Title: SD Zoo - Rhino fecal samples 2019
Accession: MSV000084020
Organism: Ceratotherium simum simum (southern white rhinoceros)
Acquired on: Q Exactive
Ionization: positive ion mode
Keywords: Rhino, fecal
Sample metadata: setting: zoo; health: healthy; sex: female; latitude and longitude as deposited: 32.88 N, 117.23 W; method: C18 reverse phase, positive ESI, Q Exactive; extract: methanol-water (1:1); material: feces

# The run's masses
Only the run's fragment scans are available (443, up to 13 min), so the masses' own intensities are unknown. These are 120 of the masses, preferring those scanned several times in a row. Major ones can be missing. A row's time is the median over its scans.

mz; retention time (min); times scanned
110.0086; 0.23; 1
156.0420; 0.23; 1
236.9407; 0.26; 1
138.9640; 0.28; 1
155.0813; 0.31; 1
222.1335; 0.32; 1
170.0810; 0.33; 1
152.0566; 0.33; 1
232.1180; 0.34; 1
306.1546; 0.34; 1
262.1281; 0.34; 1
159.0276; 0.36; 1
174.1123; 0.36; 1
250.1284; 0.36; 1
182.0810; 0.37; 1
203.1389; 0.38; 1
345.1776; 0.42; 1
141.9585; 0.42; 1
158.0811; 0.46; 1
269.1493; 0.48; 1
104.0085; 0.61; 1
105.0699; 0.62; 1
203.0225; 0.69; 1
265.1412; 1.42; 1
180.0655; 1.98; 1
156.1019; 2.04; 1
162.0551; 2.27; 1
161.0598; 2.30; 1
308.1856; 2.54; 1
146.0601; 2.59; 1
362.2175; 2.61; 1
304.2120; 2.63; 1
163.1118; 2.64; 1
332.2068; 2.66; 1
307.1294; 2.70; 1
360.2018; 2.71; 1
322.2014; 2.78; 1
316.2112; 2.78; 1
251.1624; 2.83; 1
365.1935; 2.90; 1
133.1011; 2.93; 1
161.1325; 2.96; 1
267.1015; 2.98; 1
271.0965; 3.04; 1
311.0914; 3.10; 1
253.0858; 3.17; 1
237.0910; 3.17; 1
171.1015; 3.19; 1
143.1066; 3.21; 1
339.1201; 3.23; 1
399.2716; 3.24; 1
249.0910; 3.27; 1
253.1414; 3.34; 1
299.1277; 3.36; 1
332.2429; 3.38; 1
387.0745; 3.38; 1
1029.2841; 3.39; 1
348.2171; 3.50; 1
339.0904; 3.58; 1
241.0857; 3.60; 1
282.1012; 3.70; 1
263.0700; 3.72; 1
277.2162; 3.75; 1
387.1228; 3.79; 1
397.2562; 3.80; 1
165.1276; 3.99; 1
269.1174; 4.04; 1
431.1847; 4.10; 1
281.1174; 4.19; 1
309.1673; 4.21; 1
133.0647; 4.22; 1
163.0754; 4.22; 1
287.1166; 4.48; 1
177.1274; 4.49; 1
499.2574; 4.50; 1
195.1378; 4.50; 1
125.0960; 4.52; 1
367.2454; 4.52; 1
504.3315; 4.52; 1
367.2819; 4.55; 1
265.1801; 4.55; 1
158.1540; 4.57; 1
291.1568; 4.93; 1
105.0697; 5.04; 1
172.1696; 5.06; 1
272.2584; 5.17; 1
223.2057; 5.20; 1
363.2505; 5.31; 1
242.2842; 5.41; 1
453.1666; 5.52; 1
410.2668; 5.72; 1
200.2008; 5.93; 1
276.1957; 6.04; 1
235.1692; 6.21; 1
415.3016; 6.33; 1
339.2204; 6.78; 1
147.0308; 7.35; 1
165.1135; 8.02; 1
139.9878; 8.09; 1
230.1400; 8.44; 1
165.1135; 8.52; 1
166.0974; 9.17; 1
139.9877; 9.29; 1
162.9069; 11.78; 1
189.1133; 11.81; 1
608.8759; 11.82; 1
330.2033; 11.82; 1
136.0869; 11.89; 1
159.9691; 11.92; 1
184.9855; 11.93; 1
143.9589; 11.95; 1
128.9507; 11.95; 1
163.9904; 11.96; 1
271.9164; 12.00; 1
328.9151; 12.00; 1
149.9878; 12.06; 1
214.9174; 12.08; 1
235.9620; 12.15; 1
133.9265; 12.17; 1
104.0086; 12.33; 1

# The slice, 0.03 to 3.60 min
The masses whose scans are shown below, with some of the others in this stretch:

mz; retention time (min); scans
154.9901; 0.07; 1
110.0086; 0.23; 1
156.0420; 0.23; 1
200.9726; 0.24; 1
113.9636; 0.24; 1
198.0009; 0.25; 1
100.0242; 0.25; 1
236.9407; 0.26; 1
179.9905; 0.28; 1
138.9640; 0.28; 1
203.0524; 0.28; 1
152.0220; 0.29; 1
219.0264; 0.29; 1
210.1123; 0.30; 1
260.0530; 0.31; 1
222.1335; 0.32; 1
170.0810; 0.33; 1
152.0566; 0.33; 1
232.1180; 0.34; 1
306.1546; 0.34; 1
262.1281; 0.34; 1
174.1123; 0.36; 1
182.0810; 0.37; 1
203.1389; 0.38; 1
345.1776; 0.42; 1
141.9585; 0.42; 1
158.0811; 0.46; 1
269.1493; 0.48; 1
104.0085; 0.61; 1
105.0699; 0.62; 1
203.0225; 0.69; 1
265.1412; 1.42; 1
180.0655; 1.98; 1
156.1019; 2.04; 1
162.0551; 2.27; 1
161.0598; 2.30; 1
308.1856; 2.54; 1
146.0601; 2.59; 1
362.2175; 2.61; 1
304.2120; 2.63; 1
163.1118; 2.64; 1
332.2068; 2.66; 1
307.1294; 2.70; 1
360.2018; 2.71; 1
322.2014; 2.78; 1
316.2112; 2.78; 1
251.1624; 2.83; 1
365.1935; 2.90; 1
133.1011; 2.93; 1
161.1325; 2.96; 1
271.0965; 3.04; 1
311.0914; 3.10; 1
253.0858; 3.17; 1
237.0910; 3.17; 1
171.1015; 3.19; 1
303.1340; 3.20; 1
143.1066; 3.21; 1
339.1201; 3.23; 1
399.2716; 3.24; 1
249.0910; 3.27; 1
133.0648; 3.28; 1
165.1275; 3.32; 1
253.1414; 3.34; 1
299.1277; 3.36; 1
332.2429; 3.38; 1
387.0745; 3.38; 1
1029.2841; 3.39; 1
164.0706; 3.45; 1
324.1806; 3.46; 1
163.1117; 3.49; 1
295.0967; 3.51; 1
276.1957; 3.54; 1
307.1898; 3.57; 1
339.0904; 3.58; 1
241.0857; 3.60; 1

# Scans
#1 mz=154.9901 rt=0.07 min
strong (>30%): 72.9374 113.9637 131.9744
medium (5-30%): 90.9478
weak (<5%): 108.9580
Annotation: Likely inorganic or metal-containing ion. (p = 0.80)

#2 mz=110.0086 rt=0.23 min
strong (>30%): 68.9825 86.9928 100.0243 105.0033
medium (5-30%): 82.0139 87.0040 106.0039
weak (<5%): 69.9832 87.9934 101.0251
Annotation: Reads as magnesium adduct ion (MgC3H4NO2+). (p = 0.96)

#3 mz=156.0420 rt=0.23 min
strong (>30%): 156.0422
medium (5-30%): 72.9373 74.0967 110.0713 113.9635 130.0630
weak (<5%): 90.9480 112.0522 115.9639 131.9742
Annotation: Likely inorganic or metal-containing ion. This scan alone may not settle the call. (p = 0.78)

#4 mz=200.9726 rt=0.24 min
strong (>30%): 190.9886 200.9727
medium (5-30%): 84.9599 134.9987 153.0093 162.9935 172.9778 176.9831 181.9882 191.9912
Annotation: Reads as magnesium adduct ion (MgC8H3NO2S+). (p = 0.62)

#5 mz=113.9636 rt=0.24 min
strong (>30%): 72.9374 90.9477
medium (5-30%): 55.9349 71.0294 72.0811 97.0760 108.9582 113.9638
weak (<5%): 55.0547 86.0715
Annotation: Reads as iron adduct ion (FeC2H4NO+). (p = 0.97)

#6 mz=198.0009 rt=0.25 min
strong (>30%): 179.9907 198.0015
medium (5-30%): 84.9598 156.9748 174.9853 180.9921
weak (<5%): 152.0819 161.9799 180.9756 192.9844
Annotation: Ion C5H5NNaO6+, likely [M+Na]+ of C5H5NO6; structure open. (p = 0.72).
Possible structures for C5H5NO6 [M+Na]+ (probability):
  N=C(C(=O)O)C(C(=O)O)C(=O)O (in silico) 11%
  O=C1NC(=O)C(O)(O)C(O)=C1O (in silico) 4%
  none of these 85%
Peaks:
  156.9748 C3H2NaO6+
  179.9907 C5H3NNaO5+
  198.0015 precursor

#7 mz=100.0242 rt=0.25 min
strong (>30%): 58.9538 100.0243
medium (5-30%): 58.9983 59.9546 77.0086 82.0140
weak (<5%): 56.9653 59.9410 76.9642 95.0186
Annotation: Reads as magnesium adduct ion (MgC2H6NO2+). (p = 0.74)

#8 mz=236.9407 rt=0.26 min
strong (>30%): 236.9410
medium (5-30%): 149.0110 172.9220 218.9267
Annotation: Likely inorganic or metal-containing ion. This scan alone may not settle the call. (p = 0.78)

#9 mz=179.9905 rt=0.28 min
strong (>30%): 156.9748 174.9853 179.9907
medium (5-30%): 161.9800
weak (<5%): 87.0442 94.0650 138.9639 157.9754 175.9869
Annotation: Likely inorganic or metal-containing ion. (p = 0.80)

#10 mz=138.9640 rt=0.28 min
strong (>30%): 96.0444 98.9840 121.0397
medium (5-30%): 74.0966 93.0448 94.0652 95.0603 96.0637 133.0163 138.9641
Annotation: Formula: undetermined. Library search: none.

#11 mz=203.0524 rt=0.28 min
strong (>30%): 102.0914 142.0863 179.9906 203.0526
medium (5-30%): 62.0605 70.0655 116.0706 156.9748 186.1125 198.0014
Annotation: Formula: undetermined. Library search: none.

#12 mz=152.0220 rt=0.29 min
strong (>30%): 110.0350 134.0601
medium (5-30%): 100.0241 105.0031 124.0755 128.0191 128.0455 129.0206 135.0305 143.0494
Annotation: Ion formula C4H7KN3O+; adduct and structure open. Another ion of the same compound would help confirm this.

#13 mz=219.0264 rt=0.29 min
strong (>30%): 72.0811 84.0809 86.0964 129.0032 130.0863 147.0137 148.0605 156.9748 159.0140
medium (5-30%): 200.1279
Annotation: Formula: undetermined. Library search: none.

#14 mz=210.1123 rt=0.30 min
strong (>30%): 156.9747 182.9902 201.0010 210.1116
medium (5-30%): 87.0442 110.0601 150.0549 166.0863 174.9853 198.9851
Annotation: Best ion formula, uncertain: C11H16NO3+. Some main peaks are unassigned, so the spectrum may be mixed.

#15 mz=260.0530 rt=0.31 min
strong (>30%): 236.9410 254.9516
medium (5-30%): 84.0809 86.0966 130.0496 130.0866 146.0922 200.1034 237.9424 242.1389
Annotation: Best ion formula, uncertain: C8H15KNO6+. Another ion of the same compound would help confirm this. Some main peaks are unassigned, so the spectrum may be mixed.

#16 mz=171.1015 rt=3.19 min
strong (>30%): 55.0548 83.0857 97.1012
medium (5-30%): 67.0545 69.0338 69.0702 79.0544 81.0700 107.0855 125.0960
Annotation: Ion formula C9H15O3+; adduct and structure open. (p = 1.00). Class: Lactones.
Peaks:
  55.0548 C4H7+
  67.0545 C5H7+
  69.0338 C4H5O+
  69.0702 C5H9+
  79.0544 C6H7+
  81.0700 C6H9+
  83.0857 C6H11+
  97.1012 C7H13+
  107.0855 C8H11+
  125.0960 C8H13O+

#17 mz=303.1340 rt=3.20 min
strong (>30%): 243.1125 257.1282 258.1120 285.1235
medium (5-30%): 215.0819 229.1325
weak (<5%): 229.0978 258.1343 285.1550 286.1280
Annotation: Ion C16H19N2O4+, likely [M+H]+ of C16H18N2O4; structure open. (p = 0.94).
Possible structures for C16H18N2O4 [M+H]+ (probability):
  C=CC1=C(C)C(=CC2=C(C)C(CCC(=O)O)C(=O)N2)NC1=O 38%
  C=CC1=C(C)C(=O)NC1=CC1=C(C)C(CCC(=O)O)C(=O)N1 35%
  none of these 27%
Peaks:
  215.0819 C12H11N2O2+
  229.0978 C13H13N2O2+
  243.1125 C14H15N2O2+
  257.1282 C15H17N2O2+
  258.1120 C15H16NO3+
  285.1235 C16H17N2O3+

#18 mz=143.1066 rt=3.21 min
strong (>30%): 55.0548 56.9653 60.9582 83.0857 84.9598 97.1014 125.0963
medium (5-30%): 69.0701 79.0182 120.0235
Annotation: Ion C8H15O2+, likely [M+H]+ of C8H14O2; structure open. (p = 0.91).
Possible structures for C8H14O2 [M+H]+ (probability):
  CCCC1CCCC(=O)O1 26%
  gamma-Octanolactone, CCCCC1CCC(=O)O1 13%
  6,6-dimethyloxepan-2-one, CC1(C)CCCC(=O)OC1 3%
  none of these 58%
Peaks:
  55.0548 C4H7+
  69.0701 C5H9+
  83.0857 C6H11+
  97.1014 C7H13+
  125.0963 C8H13O+

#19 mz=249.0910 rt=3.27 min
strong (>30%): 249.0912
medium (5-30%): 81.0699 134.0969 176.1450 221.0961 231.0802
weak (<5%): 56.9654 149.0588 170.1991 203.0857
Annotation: Ion formula C17H13O2+; adduct and structure open. (p = 0.99).
Peaks:
  149.0588 C9H9O2+
  203.0857 C16H11+
  221.0961 C16H13O+
  231.0802 C17H11O+
  249.0912 precursor

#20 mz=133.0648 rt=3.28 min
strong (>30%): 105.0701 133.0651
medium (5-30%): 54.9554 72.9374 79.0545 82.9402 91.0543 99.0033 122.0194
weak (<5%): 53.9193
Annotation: Ion formula C9H9O+; adduct and structure open. (p = 1.00).
Peaks:
  79.0545 C6H7+
  91.0543 C7H7+
  105.0701 C8H9+
  133.0651 precursor

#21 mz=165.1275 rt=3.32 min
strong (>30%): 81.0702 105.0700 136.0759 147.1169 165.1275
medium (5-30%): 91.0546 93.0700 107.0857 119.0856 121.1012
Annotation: Ion formula C11H17O+; adduct and structure open. (p = 1.00). Class: Organooxygen compounds.
Peaks:
  81.0702 C6H9+
  91.0546 C7H7+
  93.0700 C7H9+
  105.0700 C8H9+
  107.0857 C8H11+
  119.0856 C9H11+
  121.1012 C9H13+
  147.1169 C11H15+
  165.1275 precursor

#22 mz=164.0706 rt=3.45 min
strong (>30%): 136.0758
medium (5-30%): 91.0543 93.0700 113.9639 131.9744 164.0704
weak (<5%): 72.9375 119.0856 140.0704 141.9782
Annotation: Ion formula C9H10NO2+; adduct and structure open. (p = 0.98).
Possible structures for C9H11NO3 [M+H-H2O]+ (probability):
  Tyrosine, NC(Cc1ccc(O)cc1)C(=O)O 15%
  2-(2-imino-6-oxocyclohexylidene)propanoic acid, CC(C(=O)O)=C1C(=N)CCCC1=O 5%
  CC(=O)c1c(CO)cnc(C)c1O 4%
  3-Hydroxyphenylalanine, NC(Cc1cccc(O)c1)C(=O)O 3%
  none of these 73%
Peaks:
  91.0543 C7H7+
  93.0700 C7H9+
  136.0758 C8H10NO+
  164.0704 precursor

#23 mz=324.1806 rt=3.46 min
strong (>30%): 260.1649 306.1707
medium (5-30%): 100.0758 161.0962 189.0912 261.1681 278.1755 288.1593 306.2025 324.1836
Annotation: Ion formula C17H26NO5+; adduct and structure open. (p = 1.00).
Peaks:
  100.0758 C5H10NO+
  161.0962 C11H13O+
  189.0912 C12H13O2+
  260.1649 C16H22NO2+
  278.1755 C16H24NO3+
  288.1593 C17H22NO3+
  306.1707 C17H24NO4+
  324.1836 precursor

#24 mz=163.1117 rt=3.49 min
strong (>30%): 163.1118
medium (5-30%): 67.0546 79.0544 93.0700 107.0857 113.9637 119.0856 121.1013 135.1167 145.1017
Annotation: Ion formula C11H15O+; adduct and structure open. (p = 1.00).
Peaks:
  67.0546 C5H7+
  79.0544 C6H7+
  93.0700 C7H9+
  107.0857 C8H11+
  119.0856 C9H11+
  121.1013 C9H13+
  135.1167 C10H15+
  145.1017 C11H13+
  163.1118 precursor

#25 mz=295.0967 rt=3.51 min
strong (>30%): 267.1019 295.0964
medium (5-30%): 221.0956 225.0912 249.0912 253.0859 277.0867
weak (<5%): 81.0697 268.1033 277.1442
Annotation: Ion formula C18H15O4+; adduct and structure open. (p = 1.00).
Peaks:
  81.0697 C6H9+
  221.0956 C16H13O+
  225.0912 C15H13O2+
  249.0912 C17H13O2+
  253.0859 C16H13O3+
  267.1019 C17H15O3+
  277.0867 C18H13O3+
  295.0964 precursor

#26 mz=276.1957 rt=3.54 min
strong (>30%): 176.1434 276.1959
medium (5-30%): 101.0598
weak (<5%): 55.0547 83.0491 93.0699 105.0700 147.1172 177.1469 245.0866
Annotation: Ion formula C17H26NO2+; adduct and structure open. (p = 0.99).
Peaks:
  55.0547 C4H7+
  83.0491 C5H7O+
  101.0598 C5H9O2+
  176.1434 C12H18N+
  276.1959 precursor

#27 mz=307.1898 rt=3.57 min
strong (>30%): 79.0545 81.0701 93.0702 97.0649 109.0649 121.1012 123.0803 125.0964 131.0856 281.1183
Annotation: Ion formula C18H27O4+; adduct and structure open. (p = 1.00).
Peaks:
  79.0545 C6H7+
  81.0701 C6H9+
  93.0702 C7H9+
  97.0649 C6H9O+
  109.0649 C7H9O+
  121.1012 C9H13+
  123.0803 C8H11O+
  125.0964 C8H13O+
  131.0856 C10H11+

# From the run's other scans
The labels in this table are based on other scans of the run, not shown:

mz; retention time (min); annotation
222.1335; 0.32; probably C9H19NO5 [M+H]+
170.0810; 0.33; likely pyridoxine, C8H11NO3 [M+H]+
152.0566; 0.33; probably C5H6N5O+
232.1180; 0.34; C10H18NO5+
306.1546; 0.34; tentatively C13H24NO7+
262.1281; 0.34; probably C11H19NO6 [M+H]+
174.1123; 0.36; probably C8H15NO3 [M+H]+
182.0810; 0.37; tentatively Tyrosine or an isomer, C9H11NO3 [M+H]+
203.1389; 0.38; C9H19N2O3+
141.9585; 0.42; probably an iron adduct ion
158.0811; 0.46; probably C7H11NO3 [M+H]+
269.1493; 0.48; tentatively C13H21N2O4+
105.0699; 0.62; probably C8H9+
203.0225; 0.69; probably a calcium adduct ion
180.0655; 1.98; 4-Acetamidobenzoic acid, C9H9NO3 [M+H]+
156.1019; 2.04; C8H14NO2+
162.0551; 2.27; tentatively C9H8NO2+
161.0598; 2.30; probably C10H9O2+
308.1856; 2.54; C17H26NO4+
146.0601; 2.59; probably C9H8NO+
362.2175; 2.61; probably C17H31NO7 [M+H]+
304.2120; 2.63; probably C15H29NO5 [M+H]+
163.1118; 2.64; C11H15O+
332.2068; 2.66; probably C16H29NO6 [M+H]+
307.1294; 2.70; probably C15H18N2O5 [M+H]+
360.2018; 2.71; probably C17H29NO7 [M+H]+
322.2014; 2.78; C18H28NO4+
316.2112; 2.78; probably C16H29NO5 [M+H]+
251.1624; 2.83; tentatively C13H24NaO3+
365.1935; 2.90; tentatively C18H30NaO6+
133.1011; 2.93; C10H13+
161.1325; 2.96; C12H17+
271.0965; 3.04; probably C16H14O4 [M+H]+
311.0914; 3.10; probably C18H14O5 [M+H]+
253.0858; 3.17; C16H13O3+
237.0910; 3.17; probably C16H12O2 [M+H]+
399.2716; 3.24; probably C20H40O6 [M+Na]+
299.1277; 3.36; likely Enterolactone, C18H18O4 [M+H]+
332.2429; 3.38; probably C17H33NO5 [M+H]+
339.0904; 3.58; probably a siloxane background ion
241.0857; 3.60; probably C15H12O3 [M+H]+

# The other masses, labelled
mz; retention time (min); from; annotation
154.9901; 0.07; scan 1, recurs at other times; probably an inorganic or metal-containing ion (perhaps background, or a peak's tail)
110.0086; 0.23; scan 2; probably a magnesium adduct ion
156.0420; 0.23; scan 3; probably an inorganic or metal-containing ion
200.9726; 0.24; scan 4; probably a magnesium adduct ion
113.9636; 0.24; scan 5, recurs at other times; probably an iron adduct ion (perhaps background, or a peak's tail)
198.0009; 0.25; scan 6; probably C5H5NO6 [M+Na]+
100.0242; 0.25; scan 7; probably a magnesium adduct ion
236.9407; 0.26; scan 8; probably an inorganic or metal-containing ion
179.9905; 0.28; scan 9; probably an inorganic or metal-containing ion
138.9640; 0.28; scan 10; unassigned
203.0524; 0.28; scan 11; unassigned
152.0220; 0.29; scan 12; probably C4H7KN3O+
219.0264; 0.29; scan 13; unassigned
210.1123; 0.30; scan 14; tentatively C11H16NO3+ (the spectrum may be mixed)
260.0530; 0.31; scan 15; tentatively C8H15KNO6+ (the spectrum may be mixed)
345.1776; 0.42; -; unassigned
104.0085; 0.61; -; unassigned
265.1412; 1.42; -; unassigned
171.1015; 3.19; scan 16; C9H15O3+
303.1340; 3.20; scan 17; probably C16H18N2O4 [M+H]+
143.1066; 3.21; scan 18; probably C8H14O2 [M+H]+
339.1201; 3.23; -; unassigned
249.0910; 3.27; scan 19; C17H13O2+
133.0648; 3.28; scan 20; C9H9O+
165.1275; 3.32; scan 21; C11H17O+
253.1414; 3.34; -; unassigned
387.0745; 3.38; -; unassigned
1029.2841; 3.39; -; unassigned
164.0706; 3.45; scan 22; C9H10NO2+
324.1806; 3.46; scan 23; C17H26NO5+
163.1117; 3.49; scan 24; C11H15O+
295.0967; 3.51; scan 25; C18H15O4+
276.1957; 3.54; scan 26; C17H26NO2+
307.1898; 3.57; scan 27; C18H27O4+